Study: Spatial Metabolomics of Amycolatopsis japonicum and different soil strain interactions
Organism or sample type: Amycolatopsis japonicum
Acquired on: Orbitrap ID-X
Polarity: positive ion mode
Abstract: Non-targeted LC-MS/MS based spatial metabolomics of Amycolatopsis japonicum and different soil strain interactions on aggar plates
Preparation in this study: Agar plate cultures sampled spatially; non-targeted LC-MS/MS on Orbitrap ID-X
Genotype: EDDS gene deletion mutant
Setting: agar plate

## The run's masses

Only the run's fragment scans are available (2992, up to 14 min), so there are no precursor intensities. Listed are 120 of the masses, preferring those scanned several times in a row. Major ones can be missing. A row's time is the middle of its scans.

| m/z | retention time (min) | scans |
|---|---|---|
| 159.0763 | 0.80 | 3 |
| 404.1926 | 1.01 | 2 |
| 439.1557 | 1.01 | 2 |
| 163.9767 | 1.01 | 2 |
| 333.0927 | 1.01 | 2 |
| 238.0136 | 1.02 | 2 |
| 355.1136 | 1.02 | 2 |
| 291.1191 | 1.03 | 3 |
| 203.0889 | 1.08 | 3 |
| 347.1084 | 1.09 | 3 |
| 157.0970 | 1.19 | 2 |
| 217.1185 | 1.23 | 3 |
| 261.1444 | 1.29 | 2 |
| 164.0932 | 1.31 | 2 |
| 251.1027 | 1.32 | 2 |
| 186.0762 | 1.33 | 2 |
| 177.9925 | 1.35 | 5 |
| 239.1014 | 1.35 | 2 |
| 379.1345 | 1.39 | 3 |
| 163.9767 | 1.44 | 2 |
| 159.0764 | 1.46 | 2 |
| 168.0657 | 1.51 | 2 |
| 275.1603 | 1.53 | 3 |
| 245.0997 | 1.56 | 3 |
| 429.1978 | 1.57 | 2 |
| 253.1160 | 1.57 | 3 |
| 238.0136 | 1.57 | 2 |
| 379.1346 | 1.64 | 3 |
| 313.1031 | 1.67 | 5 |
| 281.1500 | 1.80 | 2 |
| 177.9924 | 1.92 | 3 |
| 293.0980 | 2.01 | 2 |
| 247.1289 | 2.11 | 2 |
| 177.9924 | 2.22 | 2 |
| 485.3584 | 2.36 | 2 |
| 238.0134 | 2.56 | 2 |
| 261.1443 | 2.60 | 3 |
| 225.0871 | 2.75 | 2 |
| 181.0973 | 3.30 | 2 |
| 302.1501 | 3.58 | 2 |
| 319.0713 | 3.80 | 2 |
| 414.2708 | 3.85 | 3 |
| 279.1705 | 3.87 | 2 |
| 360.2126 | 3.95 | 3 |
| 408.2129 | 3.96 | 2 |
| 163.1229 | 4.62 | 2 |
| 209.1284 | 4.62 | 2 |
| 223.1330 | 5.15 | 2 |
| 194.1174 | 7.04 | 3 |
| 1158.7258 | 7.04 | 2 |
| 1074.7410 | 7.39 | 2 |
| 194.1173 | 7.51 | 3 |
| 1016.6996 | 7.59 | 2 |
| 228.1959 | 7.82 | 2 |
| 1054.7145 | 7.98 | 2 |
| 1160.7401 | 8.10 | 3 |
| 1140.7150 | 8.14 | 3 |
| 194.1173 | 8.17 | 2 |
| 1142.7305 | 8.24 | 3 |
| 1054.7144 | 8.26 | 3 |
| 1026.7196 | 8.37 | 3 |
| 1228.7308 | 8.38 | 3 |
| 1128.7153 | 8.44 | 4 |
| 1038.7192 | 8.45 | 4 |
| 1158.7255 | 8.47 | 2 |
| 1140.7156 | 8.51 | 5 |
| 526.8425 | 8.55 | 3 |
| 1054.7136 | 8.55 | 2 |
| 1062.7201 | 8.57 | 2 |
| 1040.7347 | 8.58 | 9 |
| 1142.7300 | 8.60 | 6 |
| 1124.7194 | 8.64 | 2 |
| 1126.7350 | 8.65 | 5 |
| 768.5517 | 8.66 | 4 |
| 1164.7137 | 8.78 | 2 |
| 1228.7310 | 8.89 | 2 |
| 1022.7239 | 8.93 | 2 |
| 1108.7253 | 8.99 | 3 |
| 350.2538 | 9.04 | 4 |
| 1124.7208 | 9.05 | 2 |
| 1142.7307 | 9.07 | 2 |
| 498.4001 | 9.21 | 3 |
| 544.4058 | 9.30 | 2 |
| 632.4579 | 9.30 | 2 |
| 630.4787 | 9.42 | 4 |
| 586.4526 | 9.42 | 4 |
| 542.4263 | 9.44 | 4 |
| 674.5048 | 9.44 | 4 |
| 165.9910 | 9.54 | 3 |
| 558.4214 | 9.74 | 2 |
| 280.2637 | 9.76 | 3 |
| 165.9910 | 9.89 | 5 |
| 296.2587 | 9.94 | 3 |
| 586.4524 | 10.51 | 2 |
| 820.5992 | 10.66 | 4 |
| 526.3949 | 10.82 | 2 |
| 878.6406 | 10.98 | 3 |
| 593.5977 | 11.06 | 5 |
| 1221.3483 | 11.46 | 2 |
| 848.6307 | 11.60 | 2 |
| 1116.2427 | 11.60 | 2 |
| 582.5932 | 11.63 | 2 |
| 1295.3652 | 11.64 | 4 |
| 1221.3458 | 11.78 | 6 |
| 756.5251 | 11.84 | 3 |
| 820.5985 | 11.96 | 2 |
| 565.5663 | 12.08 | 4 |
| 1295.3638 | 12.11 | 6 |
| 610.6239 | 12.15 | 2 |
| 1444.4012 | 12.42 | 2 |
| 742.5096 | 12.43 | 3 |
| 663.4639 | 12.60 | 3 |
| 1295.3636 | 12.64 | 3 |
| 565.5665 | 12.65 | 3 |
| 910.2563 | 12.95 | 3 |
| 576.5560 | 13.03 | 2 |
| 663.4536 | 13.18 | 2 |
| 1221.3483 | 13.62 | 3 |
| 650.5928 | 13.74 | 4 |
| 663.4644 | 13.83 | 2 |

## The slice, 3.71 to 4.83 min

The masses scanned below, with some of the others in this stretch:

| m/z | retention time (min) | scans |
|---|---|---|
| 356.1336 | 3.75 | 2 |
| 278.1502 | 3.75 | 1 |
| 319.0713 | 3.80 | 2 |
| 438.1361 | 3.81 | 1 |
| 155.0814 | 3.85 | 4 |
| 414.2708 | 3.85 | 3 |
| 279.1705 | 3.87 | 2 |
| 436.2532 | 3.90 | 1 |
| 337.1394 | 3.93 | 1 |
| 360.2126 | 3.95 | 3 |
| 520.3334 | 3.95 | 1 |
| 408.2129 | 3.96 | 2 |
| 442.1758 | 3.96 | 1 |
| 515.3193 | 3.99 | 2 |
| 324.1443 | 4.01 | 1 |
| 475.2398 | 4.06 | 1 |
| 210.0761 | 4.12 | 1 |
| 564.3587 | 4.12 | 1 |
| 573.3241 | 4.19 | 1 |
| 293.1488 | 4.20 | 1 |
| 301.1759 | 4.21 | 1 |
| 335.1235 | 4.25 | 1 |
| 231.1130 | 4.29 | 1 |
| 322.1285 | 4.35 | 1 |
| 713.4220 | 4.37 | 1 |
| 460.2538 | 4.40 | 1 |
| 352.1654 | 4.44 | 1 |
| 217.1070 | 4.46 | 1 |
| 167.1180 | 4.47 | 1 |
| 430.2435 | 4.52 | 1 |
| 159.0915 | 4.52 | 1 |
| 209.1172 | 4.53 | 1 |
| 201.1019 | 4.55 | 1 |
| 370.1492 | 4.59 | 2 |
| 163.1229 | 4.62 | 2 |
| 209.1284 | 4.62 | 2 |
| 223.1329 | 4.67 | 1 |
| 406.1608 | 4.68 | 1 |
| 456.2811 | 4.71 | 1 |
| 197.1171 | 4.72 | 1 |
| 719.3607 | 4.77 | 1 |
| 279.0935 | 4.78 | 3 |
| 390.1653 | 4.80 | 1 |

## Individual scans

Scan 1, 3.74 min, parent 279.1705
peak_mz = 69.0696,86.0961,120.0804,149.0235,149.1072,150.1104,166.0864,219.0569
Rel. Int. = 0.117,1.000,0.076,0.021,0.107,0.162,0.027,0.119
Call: [M+H]+ of C15H22N2O3; a weak lead is H-Ile-Phe, CCC(C)C(N)C(=O)NC(Cc1ccccc1)C(=O)O or something close to it. (p = 0.66). Class: Carboxylic acids and derivatives.
Fragment ions:
m/z 149.1072 C9H13N2+ (C6H10O3 lost)
m/z 120.0804 C8H10N+ (C7H13NO3 lost)
m/z 86.0961 C5H12N+ (C10H11NO3 lost)
m/z 69.0696 C5H9+
Chance of each structure for C15H22N2O3 [M+H]+:
H-Ile-Phe, CCC(C)C(N)C(=O)NC(Cc1ccccc1)C(=O)O, p=37%
something else, p=63%

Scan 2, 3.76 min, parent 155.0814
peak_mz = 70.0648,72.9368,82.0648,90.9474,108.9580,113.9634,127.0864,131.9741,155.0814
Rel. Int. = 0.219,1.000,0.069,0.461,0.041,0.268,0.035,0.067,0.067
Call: Ion formula probably C7H11N2O2+. Some main peaks are unassigned, so the spectrum may be mixed.

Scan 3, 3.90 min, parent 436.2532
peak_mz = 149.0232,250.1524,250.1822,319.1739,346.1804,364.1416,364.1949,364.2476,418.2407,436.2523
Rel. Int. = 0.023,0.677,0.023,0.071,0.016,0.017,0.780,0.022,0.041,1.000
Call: Ion formula probably C19H35N5NaO5+. (p = 0.62).
Fragment ions:
m/z 436.2523 precursor
m/z 418.2407 C19H33N5NaO4+ (H2O lost)
m/z 364.1949 C15H27N5NaO4+ (C4H8O lost)
m/z 319.1739 C14H24N4NaO3+ (C5H11NO2 lost)
m/z 250.1524 C11H21N3NaO2+ (C8H14N2O3 lost)

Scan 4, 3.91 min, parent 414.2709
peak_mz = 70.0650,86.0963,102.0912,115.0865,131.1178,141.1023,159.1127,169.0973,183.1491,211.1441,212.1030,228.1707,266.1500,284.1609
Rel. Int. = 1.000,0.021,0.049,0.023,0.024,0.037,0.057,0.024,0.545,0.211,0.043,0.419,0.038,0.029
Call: Likely formula C19H35N5O5 ([M+H]+, ion C19H36N5O5+). (p = 0.96).
Fragment ions:
m/z 228.1707 C11H22N3O2+ (C8H14N2O3 lost)
m/z 212.1030 C9H14N3O3+
m/z 211.1441 C11H19N2O2+
m/z 183.1491 C10H19N2O+
m/z 159.1127 C7H15N2O2+
m/z 102.0912 C5H12NO+
m/z 70.0650 C4H8N+

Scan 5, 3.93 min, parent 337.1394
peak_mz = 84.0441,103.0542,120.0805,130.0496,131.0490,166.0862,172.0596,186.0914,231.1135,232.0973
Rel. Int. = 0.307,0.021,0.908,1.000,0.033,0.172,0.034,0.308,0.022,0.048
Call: Likely formula C16H20N2O6 ([M+H]+, ion C16H21N2O6+). (p = 1.00). Class: Carboxylic acids and derivatives.
Fragment ions:
m/z 186.0914 C12H12NO+ (C4H9NO5 lost)
m/z 166.0862 C9H12NO2+ (C7H9NO4 lost)
m/z 130.0496 C5H8NO3+
m/z 120.0805 C8H10N+
m/z 84.0441 C4H6NO+
Chance of each structure for C16H20N2O6 [M+H]+:
CC(=O)NC(CCC(=O)NC(Cc1ccccc1)C(=O)O)C(=O)O (in silico), p=19%
something else, p=81%

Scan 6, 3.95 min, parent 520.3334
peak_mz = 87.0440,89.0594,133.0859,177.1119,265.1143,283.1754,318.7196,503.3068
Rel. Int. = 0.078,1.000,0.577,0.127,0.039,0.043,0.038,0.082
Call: C22H46O12, seen as [M+NH4]+. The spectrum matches undecaethylene glycol, OCCOCCOCCOCCOCCOCCOCCOCCOCCOCCOCCO (MSI level 2).
Fragment ions:
m/z 503.3068 C22H47O12+ (NH3 lost)
m/z 177.1119 C8H17O4+
m/z 133.0859 C6H13O3+
m/z 89.0594 C4H9O2+
m/z 87.0440 C4H7O2+

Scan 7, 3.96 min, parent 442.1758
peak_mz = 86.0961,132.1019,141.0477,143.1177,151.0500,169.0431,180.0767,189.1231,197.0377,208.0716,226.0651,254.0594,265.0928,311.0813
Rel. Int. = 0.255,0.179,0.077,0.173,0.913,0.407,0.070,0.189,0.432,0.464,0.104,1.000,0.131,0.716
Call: Low-mass fragments fit 143.1177 C7H15N2O+, 132.1019 C6H14NO2+, 86.0961 C5H12N+. Commonly read as 86.0961 (leucine or isoleucine immonium), though other structures fit. Formula candidates: C18H28N5O6S+ 0.16. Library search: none.

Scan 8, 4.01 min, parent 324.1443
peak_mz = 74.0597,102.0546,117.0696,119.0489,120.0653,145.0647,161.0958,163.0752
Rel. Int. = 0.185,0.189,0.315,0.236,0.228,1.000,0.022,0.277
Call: Ion formula C16H22NO6+; adduct and structure open. (p = 1.00).
Fragment ions:
m/z 163.0752 C10H11O2+ (C6H11NO4 lost)
m/z 145.0647 C10H9O+ (C6H13NO5 lost)
m/z 120.0653 C4H10NO3+
m/z 119.0489 C8H7O+
m/z 117.0696 C9H9+
m/z 102.0546 C4H8NO2+
m/z 74.0597 C3H8NO+

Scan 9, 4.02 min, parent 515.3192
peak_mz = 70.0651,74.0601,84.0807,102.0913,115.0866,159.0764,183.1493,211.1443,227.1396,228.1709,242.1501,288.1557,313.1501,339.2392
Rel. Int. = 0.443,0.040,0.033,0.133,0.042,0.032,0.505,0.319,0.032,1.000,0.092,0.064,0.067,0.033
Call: Likely formula C23H42N6O7 ([M+H]+, ion C23H43N6O7+). (p = 0.79). Class: Polypeptides.
Fragment ions:
m/z 313.1501 C13H21N4O5+
m/z 242.1501 C11H20N3O3+
m/z 228.1709 C11H22N3O2+
m/z 211.1443 C11H19N2O2+
m/z 183.1493 C10H19N2O+
m/z 115.0866 C5H11N2O+
m/z 102.0913 C5H12NO+
m/z 70.0651 C4H8N+

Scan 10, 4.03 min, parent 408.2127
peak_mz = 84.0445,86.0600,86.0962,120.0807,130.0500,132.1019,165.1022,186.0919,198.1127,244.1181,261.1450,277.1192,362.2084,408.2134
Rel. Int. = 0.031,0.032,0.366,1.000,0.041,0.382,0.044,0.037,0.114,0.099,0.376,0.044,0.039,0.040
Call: Likely formula C20H29N3O6 ([M+H]+, ion C20H30N3O6+). (p = 1.00). Class: Carboxylic acids and derivatives.
Fragment ions:
m/z 408.2134 precursor
m/z 261.1450 C11H21N2O5+ (C9H9NO lost)
m/z 244.1181 C11H18NO5+ (C9H12N2O lost)
m/z 198.1127 C10H16NO3+
m/z 165.1022 C9H13N2O+
m/z 132.1019 C6H14NO2+
m/z 130.0500 C5H8NO3+
m/z 120.0807 C8H10N+
m/z 86.0962 C5H12N+
Chance of each structure for C20H29N3O6 [M+H]+:
CC(C)CC(NC(=O)CCC(NC(=O)C(N)Cc1ccccc1)C(=O)O)C(=O)O (in silico), p=16%
something else, p=84%

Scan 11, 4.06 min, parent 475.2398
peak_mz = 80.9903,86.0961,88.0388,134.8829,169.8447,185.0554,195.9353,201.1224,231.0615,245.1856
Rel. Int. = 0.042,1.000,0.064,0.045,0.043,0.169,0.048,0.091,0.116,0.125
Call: Ion formula C20H35N4O9+; adduct and structure open. (p = 1.00). Class: Polypeptides.
Fragment ions:
m/z 245.1856 C12H25N2O3+
m/z 231.0615 C8H11N2O6+
m/z 201.1224 C9H17N2O3+
m/z 185.0554 C7H9N2O4+
m/z 88.0388 C3H6NO2+
m/z 86.0961 C5H12N+

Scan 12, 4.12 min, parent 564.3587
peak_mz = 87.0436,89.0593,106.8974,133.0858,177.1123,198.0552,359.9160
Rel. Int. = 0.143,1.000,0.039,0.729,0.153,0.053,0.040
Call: [M+NH4]+ of C24H50O13: dodecaethylene glycol, OCCOCCOCCOCCOCCOCCOCCOCCOCCOCCOCCOCCO. (p = 0.96). Class: Organooxygen compounds.
Fragment ions:
m/z 198.0552 C12H8NO2+
m/z 177.1123 C8H17O4+
m/z 133.0858 C6H13O3+
m/z 89.0593 C4H9O2+
m/z 87.0436 C4H7O2+
Chance of each structure for C24H50O13 [M+NH4]+:
dodecaethylene glycol, OCCOCCOCCOCCOCCOCCOCCOCCOCCOCCOCCOCCO, p=96%
something else, p=4%

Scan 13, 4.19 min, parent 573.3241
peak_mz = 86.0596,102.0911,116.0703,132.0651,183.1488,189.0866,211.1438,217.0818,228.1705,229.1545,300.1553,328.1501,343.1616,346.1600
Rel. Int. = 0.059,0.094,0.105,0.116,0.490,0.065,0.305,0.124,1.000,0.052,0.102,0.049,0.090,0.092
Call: Low-mass fragments fit 132.0651 C5H10NO3+, 116.0703 C5H10NO2+, 102.0911 C5H12NO+, 86.0596 C4H8NO+. No confident formula. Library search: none.

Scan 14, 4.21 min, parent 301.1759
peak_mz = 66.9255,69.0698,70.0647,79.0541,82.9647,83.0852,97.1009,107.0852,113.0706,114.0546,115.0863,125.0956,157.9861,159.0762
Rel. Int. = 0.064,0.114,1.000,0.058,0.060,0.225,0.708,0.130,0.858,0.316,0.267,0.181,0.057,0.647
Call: Likely formula C14H24N2O5 ([M+H]+, ion C14H25N2O5+). (p = 0.72). Class: Carboxylic acids and derivatives.
Fragment ions:
m/z 159.0762 C6H11N2O3+ (C8H14O2 lost)
m/z 125.0956 C8H13O+ (C6H12N2O4 lost)
m/z 115.0863 C5H11N2O+ (C9H14O4 lost)
m/z 114.0546 C5H8NO2+ (C9H17NO3 lost)
m/z 113.0706 C5H9N2O+ (C9H16O4 lost)
m/z 107.0852 C8H11+ (C6H14N2O5 lost)
m/z 97.1009 C7H13+
m/z 83.0852 C6H11+
m/z 79.0541 C6H7+
m/z 70.0647 C4H8N+
m/z 69.0698 C5H9+

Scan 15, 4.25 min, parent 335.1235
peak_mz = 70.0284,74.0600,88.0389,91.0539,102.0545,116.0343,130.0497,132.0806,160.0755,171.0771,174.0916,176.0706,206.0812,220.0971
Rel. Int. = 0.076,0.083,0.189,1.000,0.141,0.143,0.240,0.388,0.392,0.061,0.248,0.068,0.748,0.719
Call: Likely formula C16H18N2O6 ([M+H]+, ion C16H19N2O6+). (p = 0.72).
Fragment ions:
m/z 220.0971 C12H14NO3+ (C4H5NO3 lost)
m/z 206.0812 C11H12NO3+ (C5H7NO3 lost)
m/z 176.0706 C10H10NO2+ (C6H9NO4 lost)
m/z 174.0916 C11H12NO+ (C5H7NO5 lost)
m/z 160.0755 C10H10NO+ (C6H9NO5 lost)
m/z 132.0806 C9H10N+
m/z 130.0497 C5H8NO3+
m/z 116.0343 C4H6NO3+
m/z 102.0545 C4H8NO2+
m/z 91.0539 C7H7+
m/z 88.0389 C3H6NO2+
m/z 74.0600 C3H8NO+
m/z 70.0284 C3H4NO+

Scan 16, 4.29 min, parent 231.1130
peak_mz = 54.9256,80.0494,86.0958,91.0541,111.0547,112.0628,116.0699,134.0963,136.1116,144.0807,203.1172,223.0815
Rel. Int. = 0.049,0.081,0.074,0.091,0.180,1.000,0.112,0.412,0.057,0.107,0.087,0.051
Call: [M+H]+ of C13H14N2O2; best candidate, uncertain: Streptodiketopiperazine B, C=C1NC(=O)C(Cc2ccccc2)N(C)C1=O. (p = 0.51).
Fragment ions:
m/z 203.1172 C12H15N2O+ (CO lost)
m/z 144.0807 C10H10N+ (C3H5NO2 lost)
m/z 134.0963 C9H12N+ (C4H3NO2 lost)
m/z 116.0699 C5H10NO2+ (C8H5N lost)
m/z 111.0547 C5H7N2O+ (C8H8O lost)
m/z 91.0541 C7H7+ (C6H8N2O2 lost)
m/z 80.0494 C5H6N+ (C8H9NO2 lost)
Chance of each structure for C13H14N2O2 [M+H]+:
Streptodiketopiperazine B, C=C1NC(=O)C(Cc2ccccc2)N(C)C1=O, p=51%
C=C1C(=O)NC(Cc2ccccc2)C(=O)N1C (in silico), p=5%
something else, p=44%

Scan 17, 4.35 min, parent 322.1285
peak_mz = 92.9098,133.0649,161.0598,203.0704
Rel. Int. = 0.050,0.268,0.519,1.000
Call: Ion formula C16H20NO6+; adduct and structure open. (p = 0.99).
Fragment ions:
m/z 203.0704 C12H11O3+ (C4H9NO3 lost)
m/z 161.0598 C10H9O2+ (C6H11NO4 lost)
m/z 133.0649 C9H9O+ (C7H11NO5 lost)

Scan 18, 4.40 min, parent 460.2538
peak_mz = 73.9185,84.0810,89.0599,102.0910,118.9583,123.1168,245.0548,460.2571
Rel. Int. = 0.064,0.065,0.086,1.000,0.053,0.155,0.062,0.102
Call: Formula candidates: C22H38NO9+ 0.73. Assuming C22H38NO9+: peaks explained: 123.1168 C9H15+, 89.0599 C4H9O2+. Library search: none.

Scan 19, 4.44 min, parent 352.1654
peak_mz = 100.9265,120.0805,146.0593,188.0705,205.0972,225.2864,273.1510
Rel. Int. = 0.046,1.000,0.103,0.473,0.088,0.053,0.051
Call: H-phe-trp-oh, NC(Cc1ccccc1)C(=O)NC(Cc1c[nH]c2ccccc12)C(=O)O or a close isomer (C20H21N3O3, [M+H]+). (p = 0.98). Class: Carboxylic acids and derivatives.
Fragment ions:
m/z 205.0972 C11H13N2O2+ (C9H9NO lost)
m/z 188.0705 C11H10NO2+ (C9H12N2O lost)
m/z 146.0593 C9H8NO+
m/z 120.0805 C8H10N+

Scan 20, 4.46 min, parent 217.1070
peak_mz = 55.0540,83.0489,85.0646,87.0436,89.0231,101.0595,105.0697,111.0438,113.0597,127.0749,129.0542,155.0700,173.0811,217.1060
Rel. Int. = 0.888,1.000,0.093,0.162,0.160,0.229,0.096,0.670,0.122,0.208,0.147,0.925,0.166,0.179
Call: Ion formula C10H17O5+; adduct and structure open. (p = 0.90).
Fragment ions:
m/z 217.1060 precursor
m/z 173.0811 C8H13O4+ (C2H4O lost)
m/z 155.0700 C8H11O3+ (C2H6O2 lost)
m/z 129.0542 C6H9O3+ (C4H8O2 lost)
m/z 127.0749 C7H11O2+ (C3H6O3 lost)
m/z 113.0597 C6H9O2+ (C4H8O3 lost)
m/z 111.0438 C6H7O2+ (C4H10O3 lost)
m/z 105.0697 C8H9+
m/z 101.0595 C5H9O2+ (C5H8O3 lost)
m/z 89.0231 C3H5O3+ (C7H12O2 lost)
m/z 87.0436 C4H7O2+ (C6H10O3 lost)
m/z 85.0646 C5H9O+ (C5H8O4 lost)
m/z 83.0489 C5H7O+ (C5H10O4 lost)
m/z 55.0540 C4H7+ (C6H10O5 lost)

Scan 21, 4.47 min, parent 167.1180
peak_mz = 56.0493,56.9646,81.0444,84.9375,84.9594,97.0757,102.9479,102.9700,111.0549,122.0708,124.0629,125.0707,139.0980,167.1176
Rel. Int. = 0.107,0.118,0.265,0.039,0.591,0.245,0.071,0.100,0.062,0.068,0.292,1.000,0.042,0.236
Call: [M+H]+ of C9H14N2O; best candidate, uncertain: 3-Isobutyl-2-methoxypyrazine, COc1nccnc1CC(C)C. (p = 0.70).
Fragment ions:
m/z 167.1176 precursor
m/z 125.0707 C6H9N2O+ (C3H6 lost)
m/z 124.0629 C6H8N2O+•
m/z 111.0549 C5H7N2O+ (C4H8 lost)
m/z 97.0757 C5H9N2+ (C4H6O lost)
m/z 81.0444 C4H5N2+ (C5H10O lost)
m/z 56.0493 C3H6N+ (C6H9NO lost)
Chance of each structure for C9H14N2O [M+H]+:
3-Isobutyl-2-methoxypyrazine, COc1nccnc1CC(C)C, p=70%
5-methyl-3-(2-methylpropyl)-1H-pyrazin-2-one, Cc1c[nH]c(=O)c(CC(C)C)n1, p=4%
something else, p=26%

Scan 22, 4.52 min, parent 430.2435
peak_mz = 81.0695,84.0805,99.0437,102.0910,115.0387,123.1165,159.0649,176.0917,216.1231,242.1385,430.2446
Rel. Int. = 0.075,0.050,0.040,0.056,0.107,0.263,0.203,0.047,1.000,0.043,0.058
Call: Ion formula C21H36NO8+; adduct and structure open. (p = 0.99). Class: Carboxylic acids and derivatives.
Fragment ions:
m/z 430.2446 precursor
m/z 242.1385 C12H20NO4+ (C9H16O4 lost)
m/z 216.1231 C10H18NO4+
m/z 176.0917 C7H14NO4+
m/z 159.0649 C7H11O4+
m/z 123.1165 C9H15+
m/z 115.0387 C5H7O3+
m/z 102.0910 C5H12NO+
m/z 84.0805 C5H10N+
m/z 81.0695 C6H9+

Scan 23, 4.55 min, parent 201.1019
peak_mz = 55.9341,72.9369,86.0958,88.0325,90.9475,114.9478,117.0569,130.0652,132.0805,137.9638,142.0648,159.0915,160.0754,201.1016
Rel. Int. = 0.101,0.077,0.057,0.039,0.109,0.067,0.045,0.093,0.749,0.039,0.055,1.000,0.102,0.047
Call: Ion formula C12H13N2O+; adduct and structure open. (p = 0.99).
Fragment ions:
m/z 201.1016 precursor
m/z 160.0754 C10H10NO+ (C2H3N lost)
m/z 159.0915 C10H11N2+ (C2H2O lost)
m/z 142.0648 C10H8N+ (C2H5NO lost)
m/z 132.0805 C9H10N+ (C3H3NO lost)
m/z 130.0652 C9H8N+ (C3H5NO lost)

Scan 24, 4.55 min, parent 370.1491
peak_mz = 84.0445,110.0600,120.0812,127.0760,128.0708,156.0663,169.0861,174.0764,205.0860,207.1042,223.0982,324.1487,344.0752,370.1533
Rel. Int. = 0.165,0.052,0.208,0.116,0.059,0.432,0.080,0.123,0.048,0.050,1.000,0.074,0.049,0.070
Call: Likely formula C17H23NO8 ([M+H]+, ion C17H24NO8+). (p = 0.91). Class: Carboxylic acids and derivatives.
Fragment ions:
m/z 223.0982 C15H13NO+•
m/z 205.0860 C12H13O3+ (C5H11NO5 lost)
m/z 174.0764 C7H12NO4+ (C10H12O4 lost)
m/z 169.0861 C9H13O3+
m/z 128.0708 C6H10NO2+
m/z 127.0760 C7H11O2+
m/z 120.0812 C8H10N+
m/z 110.0600 C6H8NO+
m/z 84.0445 C4H6NO+

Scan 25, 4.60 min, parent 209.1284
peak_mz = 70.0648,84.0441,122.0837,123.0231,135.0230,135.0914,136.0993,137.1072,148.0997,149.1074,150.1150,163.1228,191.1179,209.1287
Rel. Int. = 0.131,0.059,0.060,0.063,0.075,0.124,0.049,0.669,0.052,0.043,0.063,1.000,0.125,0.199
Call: Ion formula C11H17N2O2+; adduct and structure open. (p = 1.00).
Fragment ions:
m/z 209.1287 precursor
m/z 191.1179 C11H15N2O+ (H2O lost)
m/z 163.1228 C10H15N2+ (CH2O2 lost)
m/z 149.1074 C9H13N2+ (C2H4O2 lost)
m/z 137.1072 C8H13N2+ (C3H4O2 lost)
m/z 135.0914 C8H11N2+ (C3H6O2 lost)
m/z 84.0441 C4H6NO+ (C7H11NO lost)
m/z 70.0648 C4H8N+ (C7H9NO2 lost)

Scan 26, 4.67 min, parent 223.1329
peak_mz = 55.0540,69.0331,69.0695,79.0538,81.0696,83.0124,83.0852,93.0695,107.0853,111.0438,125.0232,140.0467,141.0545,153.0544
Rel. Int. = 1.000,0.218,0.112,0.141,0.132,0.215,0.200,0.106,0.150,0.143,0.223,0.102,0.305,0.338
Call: Ion formula C13H19O3+; adduct and structure open. (p = 1.00).
Fragment ions:
m/z 153.0544 C8H9O3+ (C5H10 lost)
m/z 141.0545 C7H9O3+ (C6H10 lost)
m/z 140.0467 C7H8O3+•
m/z 125.0232 C6H5O3+ (C7H14 lost)
m/z 111.0438 C6H7O2+ (C7H12O lost)
m/z 107.0853 C8H11+ (C5H8O3 lost)
m/z 93.0695 C7H9+ (C6H10O3 lost)
m/z 83.0852 C6H11+ (C7H8O3 lost)
m/z 83.0124 C4H3O2+ (C9H16O lost)
m/z 81.0696 C6H9+ (C7H10O3 lost)
m/z 79.0538 C6H7+ (C7H12O3 lost)
m/z 69.0695 C5H9+ (C8H10O3 lost)
m/z 69.0331 C4H5O+ (C9H14O2 lost)
m/z 55.0540 C4H7+ (C9H12O3 lost)

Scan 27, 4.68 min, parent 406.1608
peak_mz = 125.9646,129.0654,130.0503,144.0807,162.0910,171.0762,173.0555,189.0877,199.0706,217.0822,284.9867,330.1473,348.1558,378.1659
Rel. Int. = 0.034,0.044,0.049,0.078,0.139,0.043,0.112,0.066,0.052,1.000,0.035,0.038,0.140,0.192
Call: Ion formula C19H24N3O7+; adduct and structure open. (p = 0.99). Class: Carboxylic acids and derivatives.
Fragment ions:
m/z 378.1659 C18H24N3O6+ (CO lost)
m/z 217.0822 C8H13N2O5+ (C11H11NO2 lost)
m/z 199.0706 C8H11N2O4+
m/z 173.0555 C6H9N2O4+
m/z 171.0762 C7H11N2O3+
m/z 162.0910 C10H12NO+
m/z 144.0807 C10H10N+
m/z 130.0503 C5H8NO3+
m/z 129.0654 C5H9N2O2+

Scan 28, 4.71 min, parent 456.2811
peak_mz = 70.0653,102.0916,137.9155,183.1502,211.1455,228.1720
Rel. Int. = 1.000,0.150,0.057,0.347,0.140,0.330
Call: Low-mass fragments fit 102.0916 C5H12NO+, 70.0653 C4H8N+. Commonly read as 70.0653 (proline immonium), though other structures fit. No confident formula. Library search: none.

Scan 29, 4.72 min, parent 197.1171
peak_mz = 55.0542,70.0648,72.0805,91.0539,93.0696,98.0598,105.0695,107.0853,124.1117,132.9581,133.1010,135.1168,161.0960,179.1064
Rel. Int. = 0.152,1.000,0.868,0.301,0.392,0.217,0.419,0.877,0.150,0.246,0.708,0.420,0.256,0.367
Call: Mass differences fit H2O to 179.1064, 2 H2O to 161.0960, CH2O2 + H2O to 133.1010. Low-mass fragments fit 135.1168 C10H15+, 133.1010 C10H13+, 124.1117 C8H14N+, 107.0853 C8H11+, 105.0695 C8H9+, 93.0696 C7H9+, 91.0539 C7H7+, 72.0805 C4H10N+, 55.0542 C4H7+. Commonly read as 91.0539 (benzyl or tropylium), though other structures fit. No confident formula. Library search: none.

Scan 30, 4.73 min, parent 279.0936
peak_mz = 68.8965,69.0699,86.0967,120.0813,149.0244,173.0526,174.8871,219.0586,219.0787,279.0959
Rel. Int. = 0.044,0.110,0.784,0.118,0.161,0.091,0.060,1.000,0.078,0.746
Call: Low-mass fragments fit 86.0967 C5H12N+, 69.0699 C5H9+. Commonly read as 86.0967 (leucine or isoleucine immonium), though other structures fit. No confident formula. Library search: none.

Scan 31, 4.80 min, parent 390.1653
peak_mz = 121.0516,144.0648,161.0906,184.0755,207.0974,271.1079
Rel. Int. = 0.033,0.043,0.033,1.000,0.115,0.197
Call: Formula candidates: C19H24N3O6+ 0.31. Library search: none.

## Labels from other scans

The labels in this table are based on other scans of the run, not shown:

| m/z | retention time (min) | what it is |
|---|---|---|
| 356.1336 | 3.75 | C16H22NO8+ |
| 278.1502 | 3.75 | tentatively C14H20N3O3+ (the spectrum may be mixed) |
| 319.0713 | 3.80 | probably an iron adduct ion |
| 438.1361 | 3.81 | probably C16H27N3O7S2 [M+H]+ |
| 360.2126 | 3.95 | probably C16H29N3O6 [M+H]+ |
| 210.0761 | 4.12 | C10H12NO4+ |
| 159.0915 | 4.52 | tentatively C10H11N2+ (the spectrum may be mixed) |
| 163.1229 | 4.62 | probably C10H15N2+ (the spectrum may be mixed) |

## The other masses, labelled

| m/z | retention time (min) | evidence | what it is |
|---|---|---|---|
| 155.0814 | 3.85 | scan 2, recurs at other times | tentatively C7H11N2O2+ (the spectrum may be mixed) (perhaps background, or a peak's tail) |
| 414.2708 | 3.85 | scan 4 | probably C19H35N5O5 [M+H]+ |
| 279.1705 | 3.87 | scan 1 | tentatively H-Ile-Phe or an isomer, C15H22N2O3 [M+H]+ |
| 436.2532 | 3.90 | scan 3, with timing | probably [M+Na]+ of the molecule that gives 414.2708 (C19H35N5O5) |
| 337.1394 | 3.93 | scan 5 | probably C16H20N2O6 [M+H]+ |
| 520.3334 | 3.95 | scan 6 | putatively undecaethylene glycol, C22H46O12 [M+NH4]+, usually a lab contaminant |
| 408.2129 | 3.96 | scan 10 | probably C20H29N3O6 [M+H]+ |
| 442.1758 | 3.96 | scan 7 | unknown |
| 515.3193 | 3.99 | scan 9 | probably C23H42N6O7 [M+H]+ |
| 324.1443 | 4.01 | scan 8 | C16H22NO6+ |
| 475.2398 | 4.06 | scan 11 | C20H35N4O9+ |
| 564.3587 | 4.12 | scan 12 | dodecaethylene glycol, C24H50O13 [M+NH4]+, usually a lab contaminant |
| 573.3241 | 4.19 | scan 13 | unknown |
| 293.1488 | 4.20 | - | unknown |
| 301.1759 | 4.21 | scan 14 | probably C14H24N2O5 [M+H]+ |
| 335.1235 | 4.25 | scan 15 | probably C16H18N2O6 [M+H]+ |
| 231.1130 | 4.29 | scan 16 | tentatively Streptodiketopiperazine B, C13H14N2O2 [M+H]+ |
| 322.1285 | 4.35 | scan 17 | C16H20NO6+ |
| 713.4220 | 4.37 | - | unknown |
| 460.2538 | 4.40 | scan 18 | unknown |
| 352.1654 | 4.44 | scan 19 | H-phe-trp-oh or an isomer, C20H21N3O3 [M+H]+ |
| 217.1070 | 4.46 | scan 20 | C10H17O5+ |
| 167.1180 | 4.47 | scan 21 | tentatively 3-Isobutyl-2-methoxypyrazine, C9H14N2O [M+H]+ |
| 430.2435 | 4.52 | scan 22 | C21H36NO8+ |
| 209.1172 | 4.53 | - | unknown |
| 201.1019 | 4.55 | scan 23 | C12H13N2O+ |
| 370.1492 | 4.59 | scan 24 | probably C17H23NO8 [M+H]+ |
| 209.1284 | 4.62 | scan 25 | C11H17N2O2+ |
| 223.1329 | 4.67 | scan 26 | C13H19O3+ |
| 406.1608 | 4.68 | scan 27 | C19H24N3O7+ |
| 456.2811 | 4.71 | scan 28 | unknown |
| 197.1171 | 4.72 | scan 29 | unknown |
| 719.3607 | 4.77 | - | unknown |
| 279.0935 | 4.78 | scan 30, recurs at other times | unknown (perhaps background, or a peak's tail) |
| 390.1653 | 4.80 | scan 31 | unknown |

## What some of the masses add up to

- At 3.85 min, 2 masses probably come from one molecule, C19H35N5O5: 414.2708 [M+H]+ and 436.2532 [M+Na]+.